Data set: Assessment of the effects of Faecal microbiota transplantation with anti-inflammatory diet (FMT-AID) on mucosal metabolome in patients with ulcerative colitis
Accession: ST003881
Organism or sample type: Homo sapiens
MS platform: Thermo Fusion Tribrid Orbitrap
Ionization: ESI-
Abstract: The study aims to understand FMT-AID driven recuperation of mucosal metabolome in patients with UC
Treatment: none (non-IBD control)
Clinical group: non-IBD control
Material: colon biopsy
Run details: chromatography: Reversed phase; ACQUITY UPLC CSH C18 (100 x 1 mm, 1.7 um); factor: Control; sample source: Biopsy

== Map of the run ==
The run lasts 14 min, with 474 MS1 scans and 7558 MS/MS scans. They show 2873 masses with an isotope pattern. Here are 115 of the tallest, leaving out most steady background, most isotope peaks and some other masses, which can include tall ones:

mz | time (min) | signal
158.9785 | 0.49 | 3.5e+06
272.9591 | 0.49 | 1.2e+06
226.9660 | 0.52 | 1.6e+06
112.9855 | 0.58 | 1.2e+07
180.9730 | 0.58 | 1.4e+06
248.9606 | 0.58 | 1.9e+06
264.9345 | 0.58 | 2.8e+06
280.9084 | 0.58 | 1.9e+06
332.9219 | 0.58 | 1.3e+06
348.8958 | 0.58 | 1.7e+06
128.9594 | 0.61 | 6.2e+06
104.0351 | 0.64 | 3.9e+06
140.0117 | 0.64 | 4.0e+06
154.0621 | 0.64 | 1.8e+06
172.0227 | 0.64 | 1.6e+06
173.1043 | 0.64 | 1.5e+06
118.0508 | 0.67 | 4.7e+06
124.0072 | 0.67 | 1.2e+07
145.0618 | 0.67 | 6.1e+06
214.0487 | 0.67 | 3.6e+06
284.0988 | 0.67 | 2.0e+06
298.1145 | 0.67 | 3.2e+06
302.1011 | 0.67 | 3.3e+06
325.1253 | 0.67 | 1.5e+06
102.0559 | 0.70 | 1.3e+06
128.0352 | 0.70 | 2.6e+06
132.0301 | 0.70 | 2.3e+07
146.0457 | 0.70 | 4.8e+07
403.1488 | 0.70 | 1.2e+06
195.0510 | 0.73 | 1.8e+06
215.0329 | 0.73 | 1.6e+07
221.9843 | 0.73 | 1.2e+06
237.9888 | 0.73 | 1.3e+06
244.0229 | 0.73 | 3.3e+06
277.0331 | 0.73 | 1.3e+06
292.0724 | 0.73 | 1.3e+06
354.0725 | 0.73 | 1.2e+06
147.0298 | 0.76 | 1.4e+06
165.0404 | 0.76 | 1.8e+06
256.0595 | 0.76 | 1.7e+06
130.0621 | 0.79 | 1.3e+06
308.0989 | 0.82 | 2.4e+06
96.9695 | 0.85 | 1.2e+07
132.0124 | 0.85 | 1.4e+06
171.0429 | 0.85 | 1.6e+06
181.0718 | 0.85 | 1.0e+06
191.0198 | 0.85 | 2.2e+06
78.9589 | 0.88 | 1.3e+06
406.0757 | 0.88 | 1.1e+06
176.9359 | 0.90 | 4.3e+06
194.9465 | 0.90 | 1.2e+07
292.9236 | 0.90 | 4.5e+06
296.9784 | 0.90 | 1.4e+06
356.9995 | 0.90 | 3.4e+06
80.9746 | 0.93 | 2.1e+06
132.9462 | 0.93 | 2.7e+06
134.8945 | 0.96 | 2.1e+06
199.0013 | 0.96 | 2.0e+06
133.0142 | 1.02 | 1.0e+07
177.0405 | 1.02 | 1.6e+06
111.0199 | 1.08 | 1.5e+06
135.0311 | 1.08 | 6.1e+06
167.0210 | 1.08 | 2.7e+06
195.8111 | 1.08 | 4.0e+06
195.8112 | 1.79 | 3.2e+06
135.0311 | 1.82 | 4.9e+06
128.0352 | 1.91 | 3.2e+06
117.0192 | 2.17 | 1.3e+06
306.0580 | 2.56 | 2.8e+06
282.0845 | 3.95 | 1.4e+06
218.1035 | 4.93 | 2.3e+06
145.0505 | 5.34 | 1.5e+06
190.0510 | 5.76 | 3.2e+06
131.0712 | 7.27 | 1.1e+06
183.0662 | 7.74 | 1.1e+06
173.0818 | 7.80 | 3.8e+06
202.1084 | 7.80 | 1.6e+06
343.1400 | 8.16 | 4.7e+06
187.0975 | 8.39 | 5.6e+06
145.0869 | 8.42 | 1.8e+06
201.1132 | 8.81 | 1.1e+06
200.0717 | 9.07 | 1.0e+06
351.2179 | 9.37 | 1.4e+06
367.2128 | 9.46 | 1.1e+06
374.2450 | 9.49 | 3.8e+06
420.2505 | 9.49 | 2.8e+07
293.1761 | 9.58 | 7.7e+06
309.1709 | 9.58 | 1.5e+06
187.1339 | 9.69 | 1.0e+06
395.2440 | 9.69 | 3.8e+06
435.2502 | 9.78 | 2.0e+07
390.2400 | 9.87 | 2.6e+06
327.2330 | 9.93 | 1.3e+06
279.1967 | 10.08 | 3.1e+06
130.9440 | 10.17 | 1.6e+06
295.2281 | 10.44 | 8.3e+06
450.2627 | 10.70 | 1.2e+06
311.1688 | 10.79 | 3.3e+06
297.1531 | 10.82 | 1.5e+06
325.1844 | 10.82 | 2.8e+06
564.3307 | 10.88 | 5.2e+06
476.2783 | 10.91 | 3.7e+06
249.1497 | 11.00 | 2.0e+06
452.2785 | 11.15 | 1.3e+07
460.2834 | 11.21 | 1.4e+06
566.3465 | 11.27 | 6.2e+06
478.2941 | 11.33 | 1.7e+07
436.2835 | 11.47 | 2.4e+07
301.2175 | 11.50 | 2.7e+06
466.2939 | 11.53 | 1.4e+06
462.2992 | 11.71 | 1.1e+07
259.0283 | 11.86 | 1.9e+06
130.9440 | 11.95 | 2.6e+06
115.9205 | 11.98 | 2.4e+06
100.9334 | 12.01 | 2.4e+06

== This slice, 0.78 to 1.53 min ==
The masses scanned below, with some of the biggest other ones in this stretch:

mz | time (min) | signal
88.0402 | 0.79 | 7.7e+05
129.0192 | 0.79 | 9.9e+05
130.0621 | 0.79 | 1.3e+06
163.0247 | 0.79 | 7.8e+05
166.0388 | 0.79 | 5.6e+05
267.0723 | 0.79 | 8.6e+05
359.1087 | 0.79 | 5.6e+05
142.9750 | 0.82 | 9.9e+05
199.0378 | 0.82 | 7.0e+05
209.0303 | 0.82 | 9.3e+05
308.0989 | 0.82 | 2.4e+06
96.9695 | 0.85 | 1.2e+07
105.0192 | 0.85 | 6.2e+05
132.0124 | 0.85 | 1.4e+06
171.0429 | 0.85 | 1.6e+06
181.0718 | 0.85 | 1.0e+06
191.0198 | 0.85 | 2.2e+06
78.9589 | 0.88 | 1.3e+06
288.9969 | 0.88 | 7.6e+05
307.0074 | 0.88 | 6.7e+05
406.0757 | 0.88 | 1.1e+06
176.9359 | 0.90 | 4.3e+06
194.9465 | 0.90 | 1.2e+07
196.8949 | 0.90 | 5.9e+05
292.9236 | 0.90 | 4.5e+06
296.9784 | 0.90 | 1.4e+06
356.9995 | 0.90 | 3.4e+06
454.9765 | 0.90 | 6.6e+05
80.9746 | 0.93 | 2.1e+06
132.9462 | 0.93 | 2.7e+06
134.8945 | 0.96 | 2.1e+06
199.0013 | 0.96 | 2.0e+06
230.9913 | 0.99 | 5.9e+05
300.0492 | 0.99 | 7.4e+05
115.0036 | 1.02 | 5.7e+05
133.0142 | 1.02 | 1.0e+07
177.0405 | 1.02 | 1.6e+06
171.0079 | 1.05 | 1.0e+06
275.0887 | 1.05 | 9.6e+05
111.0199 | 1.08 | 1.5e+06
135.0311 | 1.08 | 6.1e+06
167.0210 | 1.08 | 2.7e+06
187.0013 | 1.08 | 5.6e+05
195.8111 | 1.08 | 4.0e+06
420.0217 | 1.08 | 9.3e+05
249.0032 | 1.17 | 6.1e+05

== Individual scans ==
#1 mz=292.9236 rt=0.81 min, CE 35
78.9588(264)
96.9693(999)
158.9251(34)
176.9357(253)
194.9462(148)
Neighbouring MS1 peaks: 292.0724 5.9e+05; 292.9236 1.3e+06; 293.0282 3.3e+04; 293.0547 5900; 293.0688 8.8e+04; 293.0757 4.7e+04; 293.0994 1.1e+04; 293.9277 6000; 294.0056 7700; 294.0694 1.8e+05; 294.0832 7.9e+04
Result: Likely inorganic or metal-containing ion. Confidence 0.80.

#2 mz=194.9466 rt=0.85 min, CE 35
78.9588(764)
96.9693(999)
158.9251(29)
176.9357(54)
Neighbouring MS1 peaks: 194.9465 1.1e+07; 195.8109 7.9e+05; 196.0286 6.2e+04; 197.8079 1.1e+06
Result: Likely inorganic or metal-containing ion. Confidence 0.80.

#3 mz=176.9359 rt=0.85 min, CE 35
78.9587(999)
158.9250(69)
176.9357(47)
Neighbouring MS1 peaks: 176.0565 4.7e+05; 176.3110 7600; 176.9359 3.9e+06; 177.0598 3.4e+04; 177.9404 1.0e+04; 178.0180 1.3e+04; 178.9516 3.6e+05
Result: Likely inorganic or metal-containing ion. Confidence 0.80.

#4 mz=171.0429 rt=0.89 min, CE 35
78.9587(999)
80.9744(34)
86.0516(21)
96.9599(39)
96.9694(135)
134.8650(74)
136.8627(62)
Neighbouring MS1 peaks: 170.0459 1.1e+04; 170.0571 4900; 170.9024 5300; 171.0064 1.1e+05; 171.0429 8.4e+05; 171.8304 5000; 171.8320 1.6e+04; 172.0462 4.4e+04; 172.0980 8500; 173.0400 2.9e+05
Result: Likely inorganic or metal-containing ion. Confidence 0.80.

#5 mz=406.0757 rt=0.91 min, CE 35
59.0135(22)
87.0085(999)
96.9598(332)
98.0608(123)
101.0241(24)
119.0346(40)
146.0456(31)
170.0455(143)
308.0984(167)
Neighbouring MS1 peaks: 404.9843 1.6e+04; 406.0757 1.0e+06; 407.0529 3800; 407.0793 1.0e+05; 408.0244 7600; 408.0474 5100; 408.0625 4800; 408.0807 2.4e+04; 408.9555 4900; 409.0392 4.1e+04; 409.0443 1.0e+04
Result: Neutral losses: H3PO4 to 308.0984. No formula scored well. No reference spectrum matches.

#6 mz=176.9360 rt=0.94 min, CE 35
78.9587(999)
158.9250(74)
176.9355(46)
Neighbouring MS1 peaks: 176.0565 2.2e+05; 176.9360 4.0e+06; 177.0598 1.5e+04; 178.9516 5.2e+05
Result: Likely inorganic or metal-containing ion. This scan alone may not settle the call. Confidence 0.78.

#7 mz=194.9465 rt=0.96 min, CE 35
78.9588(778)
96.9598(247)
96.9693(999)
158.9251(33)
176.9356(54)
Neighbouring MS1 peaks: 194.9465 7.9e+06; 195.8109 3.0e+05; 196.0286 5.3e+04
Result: Likely inorganic or metal-containing ion. Confidence 0.80.

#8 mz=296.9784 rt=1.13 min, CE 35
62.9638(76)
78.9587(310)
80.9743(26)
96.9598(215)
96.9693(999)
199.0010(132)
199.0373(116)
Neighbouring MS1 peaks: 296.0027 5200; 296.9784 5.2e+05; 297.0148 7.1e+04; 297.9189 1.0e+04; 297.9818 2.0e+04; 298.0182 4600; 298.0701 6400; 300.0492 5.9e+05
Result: Likely formula C4H12O11P2 ([M-H]-, ion C4H11O11P2-). Confidence 0.98.
Structure candidates for C4H12O11P2 [M-H]-, most likely first:
- O=P(O)(O)OCC(O)C(O)C(O)OP(=O)(O)O (in silico): 0.14
- O=P(O)(O)OP(=O)(O)OC(O)C(O)C(O)CO: 0.11
- O=P(O)(O)OCC(O)C(COP(=O)(O)O)OO (in silico): 0.03
- not listed: 0.72
Annotated peaks:
- 78.9587 O3P-
- 96.9693 H2O4P-
- 199.0010 C4H8O7P- (loss of H3PO4)

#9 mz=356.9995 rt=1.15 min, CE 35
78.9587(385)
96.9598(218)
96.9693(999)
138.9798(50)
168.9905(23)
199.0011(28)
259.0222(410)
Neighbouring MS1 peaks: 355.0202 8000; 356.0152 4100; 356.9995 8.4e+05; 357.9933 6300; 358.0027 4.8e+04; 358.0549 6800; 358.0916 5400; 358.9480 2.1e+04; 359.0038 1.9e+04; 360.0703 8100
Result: Composition C6H15O13P2-; not identified further. Confidence 0.99.
Annotated peaks:
- 78.9587 O3P-
- 96.9693 H2O4P-
- 138.9798 C2H4O5P-
- 259.0222 C6H12O9P- (loss of H3PO4)

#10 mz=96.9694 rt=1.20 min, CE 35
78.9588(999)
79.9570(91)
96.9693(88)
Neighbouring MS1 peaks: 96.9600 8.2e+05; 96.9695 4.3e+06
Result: Composition H2O4P-; not identified further. May be an in-source fragment. Confidence 0.96.
Annotated peaks:
- 78.9588 O3P- (loss of H2O)
- 96.9693 H2O4P- (precursor)

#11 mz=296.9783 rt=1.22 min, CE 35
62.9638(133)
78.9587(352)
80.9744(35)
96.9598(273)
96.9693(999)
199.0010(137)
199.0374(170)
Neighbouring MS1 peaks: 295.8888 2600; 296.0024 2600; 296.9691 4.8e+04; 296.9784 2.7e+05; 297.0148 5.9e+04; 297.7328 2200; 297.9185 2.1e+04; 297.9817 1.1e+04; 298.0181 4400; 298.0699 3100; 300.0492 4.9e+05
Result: Composition C4H11O11P2-; not identified further. Confidence 0.98.
Annotated peaks:
- 78.9587 O3P-
- 96.9693 H2O4P-
- 199.0010 C4H8O7P- (loss of H3PO4)

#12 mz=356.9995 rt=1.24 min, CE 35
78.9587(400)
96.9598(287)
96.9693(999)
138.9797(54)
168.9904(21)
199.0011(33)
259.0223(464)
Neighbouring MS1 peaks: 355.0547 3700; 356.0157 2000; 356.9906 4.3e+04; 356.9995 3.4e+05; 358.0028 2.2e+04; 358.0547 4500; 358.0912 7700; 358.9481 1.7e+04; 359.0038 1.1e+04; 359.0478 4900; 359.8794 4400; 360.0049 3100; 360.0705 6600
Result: Composition C6H15O13P2-; not identified further. Confidence 0.99.
Annotated peaks:
- 78.9587 O3P-
- 96.9693 H2O4P-
- 138.9797 C2H4O5P-
- 259.0223 C6H12O9P- (loss of H3PO4)

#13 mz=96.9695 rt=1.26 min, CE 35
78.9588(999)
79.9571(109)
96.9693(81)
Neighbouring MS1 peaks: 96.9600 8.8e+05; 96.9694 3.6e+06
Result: Composition H2O4P-; not identified further. May be an in-source fragment. Confidence 0.96.
Annotated peaks:
- 78.9588 O3P- (loss of H2O)
- 96.9693 H2O4P- (precursor)

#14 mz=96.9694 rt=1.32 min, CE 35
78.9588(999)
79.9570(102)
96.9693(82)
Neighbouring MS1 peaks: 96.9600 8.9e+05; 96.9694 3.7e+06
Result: Composition H2O4P-; not identified further. May be an in-source fragment. Confidence 0.96.
Annotated peaks:
- 78.9588 O3P- (loss of H2O)
- 96.9693 H2O4P- (precursor)

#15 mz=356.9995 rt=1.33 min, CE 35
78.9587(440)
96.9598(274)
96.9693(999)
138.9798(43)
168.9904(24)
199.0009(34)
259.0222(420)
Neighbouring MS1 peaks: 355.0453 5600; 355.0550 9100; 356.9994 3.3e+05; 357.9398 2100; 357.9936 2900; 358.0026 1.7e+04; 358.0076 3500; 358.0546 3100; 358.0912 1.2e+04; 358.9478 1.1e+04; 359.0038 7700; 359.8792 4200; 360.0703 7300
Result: Composition C6H15O13P2-; not identified further. Confidence 0.99.
Annotated peaks:
- 78.9587 O3P-
- 96.9693 H2O4P-
- 138.9798 C2H4O5P-
- 259.0222 C6H12O9P- (loss of H3PO4)

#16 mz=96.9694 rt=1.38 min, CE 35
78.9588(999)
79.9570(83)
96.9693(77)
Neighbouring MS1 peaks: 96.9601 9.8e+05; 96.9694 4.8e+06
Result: Composition H2O4P-; not identified further. May be an in-source fragment. Confidence 0.97.
Annotated peaks:
- 78.9588 O3P- (loss of H2O)
- 96.9693 H2O4P- (precursor)

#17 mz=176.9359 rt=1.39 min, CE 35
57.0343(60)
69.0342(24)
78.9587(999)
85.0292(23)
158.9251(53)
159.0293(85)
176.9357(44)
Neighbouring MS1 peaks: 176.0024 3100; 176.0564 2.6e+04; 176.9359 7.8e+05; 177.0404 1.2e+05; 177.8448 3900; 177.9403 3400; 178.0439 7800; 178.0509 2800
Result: Likely inorganic or metal-containing ion. This scan alone may not settle the call. Confidence 0.78.

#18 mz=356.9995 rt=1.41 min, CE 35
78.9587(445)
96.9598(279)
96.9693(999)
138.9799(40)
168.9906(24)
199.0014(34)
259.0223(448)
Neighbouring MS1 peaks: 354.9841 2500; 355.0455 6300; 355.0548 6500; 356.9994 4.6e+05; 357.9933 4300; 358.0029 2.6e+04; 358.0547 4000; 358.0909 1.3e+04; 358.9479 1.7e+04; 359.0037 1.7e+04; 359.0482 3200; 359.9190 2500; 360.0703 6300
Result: Composition C6H15O13P2-; not identified further. Confidence 0.99.
Annotated peaks:
- 78.9587 O3P-
- 96.9693 H2O4P-
- 138.9799 C2H4O5P-
- 259.0223 C6H12O9P- (loss of H3PO4)

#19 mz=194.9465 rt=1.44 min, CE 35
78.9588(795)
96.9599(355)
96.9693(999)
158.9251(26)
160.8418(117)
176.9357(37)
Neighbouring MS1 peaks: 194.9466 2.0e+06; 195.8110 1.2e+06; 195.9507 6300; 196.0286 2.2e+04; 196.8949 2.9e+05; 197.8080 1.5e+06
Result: Likely inorganic or metal-containing ion. Confidence 0.80.

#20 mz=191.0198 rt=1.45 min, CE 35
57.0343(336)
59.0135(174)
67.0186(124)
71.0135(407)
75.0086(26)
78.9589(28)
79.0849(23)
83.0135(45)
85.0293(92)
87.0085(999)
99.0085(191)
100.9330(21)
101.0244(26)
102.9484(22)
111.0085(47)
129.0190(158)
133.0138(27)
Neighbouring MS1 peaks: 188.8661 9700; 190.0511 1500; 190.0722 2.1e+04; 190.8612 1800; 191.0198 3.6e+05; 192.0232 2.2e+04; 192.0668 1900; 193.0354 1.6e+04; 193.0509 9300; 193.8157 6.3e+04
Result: Tentatively Citric acid, O=C(O)CC(O)(CC(=O)O)C(=O)O (C6H8O7, [M-H]-). Confidence 0.65.
Structure candidates for C6H8O7 [M-H]-, most likely first:
- Citric acid, O=C(O)CC(O)(CC(=O)O)C(=O)O: 0.65
- Glucaro-1,4-lactone, O=C1OC(C(O)C(=O)O)C(O)C1O: 0.05
- not listed: 0.30
Annotated peaks:
- 57.0343 C3H5O- (loss of C3H2O6)
- 59.0135 C2H3O2- (loss of C4H4O5)
- 67.0186 C4H3O- (loss of C2H4O6)
- 71.0135 C3H3O2- (loss of C3H4O5)
- 83.0135 C4H3O2- (loss of C2H4O5)
- 85.0293 C4H5O2- (loss of C2H2O5)
- 87.0085 C3H3O3- (loss of C3H4O4)
- 99.0085 C4H3O3- (loss of C2H4O4)
- 111.0085 C5H3O3- (loss of CH4O4)
- 129.0190 C5H5O4- (loss of CH2O3)

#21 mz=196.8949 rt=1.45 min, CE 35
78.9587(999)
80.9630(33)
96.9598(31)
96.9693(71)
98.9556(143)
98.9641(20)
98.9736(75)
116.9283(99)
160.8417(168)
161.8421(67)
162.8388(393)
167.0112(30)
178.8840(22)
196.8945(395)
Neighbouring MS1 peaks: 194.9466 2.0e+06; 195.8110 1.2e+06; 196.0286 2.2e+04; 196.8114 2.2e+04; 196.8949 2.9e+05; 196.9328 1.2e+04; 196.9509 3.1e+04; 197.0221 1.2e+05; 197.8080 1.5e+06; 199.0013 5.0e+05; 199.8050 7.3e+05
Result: Likely inorganic or metal-containing ion. Confidence 0.80.

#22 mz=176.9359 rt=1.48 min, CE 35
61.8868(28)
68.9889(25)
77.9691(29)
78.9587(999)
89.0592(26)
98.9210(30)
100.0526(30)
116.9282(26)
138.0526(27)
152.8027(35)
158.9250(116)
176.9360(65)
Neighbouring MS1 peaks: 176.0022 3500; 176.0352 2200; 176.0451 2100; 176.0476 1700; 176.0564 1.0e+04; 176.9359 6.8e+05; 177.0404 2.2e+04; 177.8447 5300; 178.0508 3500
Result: Likely inorganic or metal-containing ion. This scan alone may not settle the call. Confidence 0.78.

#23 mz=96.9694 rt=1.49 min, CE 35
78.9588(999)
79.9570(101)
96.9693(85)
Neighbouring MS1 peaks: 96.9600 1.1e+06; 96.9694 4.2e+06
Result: Composition H2O4P-; not identified further. May be an in-source fragment. Confidence 0.96.
Annotated peaks:
- 78.9588 O3P- (loss of H2O)
- 96.9693 H2O4P- (precursor)

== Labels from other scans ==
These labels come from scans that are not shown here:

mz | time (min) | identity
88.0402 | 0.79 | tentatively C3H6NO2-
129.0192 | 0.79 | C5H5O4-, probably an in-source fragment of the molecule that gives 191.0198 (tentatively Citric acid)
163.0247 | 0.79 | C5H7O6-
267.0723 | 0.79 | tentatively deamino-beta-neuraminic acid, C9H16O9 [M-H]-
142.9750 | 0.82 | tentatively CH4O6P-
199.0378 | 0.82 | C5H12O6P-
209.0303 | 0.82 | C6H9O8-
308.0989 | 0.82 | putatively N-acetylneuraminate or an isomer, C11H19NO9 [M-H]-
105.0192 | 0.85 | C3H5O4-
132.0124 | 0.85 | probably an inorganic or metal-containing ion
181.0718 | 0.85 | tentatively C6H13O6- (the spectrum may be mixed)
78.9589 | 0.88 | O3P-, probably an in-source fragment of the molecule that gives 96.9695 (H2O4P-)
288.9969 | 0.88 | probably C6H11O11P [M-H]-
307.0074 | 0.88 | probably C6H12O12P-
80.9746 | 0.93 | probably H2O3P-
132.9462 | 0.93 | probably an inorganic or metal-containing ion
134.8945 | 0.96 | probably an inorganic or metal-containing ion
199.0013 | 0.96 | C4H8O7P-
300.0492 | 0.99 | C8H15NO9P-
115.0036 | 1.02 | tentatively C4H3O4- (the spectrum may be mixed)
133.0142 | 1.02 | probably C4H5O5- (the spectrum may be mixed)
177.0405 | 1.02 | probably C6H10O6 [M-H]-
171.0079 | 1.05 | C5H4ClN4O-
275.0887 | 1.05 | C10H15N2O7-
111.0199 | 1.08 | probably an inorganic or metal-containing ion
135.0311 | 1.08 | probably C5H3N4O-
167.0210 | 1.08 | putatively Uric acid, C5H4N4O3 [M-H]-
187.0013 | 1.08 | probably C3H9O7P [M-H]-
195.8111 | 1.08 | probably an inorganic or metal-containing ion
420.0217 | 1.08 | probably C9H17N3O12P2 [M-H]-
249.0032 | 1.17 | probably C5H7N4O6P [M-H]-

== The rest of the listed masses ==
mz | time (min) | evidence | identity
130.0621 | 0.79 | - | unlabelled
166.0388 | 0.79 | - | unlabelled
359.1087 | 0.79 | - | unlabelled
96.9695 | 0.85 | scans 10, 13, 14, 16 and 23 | probably H2O4P-
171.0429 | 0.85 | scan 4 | probably an inorganic or metal-containing ion
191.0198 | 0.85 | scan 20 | tentatively Citric acid, C6H8O7 [M-H]-
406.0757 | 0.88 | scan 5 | unlabelled
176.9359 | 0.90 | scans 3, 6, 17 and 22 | probably an inorganic or metal-containing ion
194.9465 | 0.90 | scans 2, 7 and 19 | probably an inorganic or metal-containing ion
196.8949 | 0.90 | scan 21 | probably an inorganic or metal-containing ion
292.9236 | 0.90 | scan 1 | probably an inorganic or metal-containing ion
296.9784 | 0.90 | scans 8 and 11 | probably C4H12O11P2 [M-H]-
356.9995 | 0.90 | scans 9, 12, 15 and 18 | C6H15O13P2-
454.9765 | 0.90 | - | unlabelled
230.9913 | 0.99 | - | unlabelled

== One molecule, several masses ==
- At 0.85 min, 2 masses probably come from one molecule, tentatively Citric acid (C6H8O7): 191.0198 [M-H]- and 129.0192 fragment.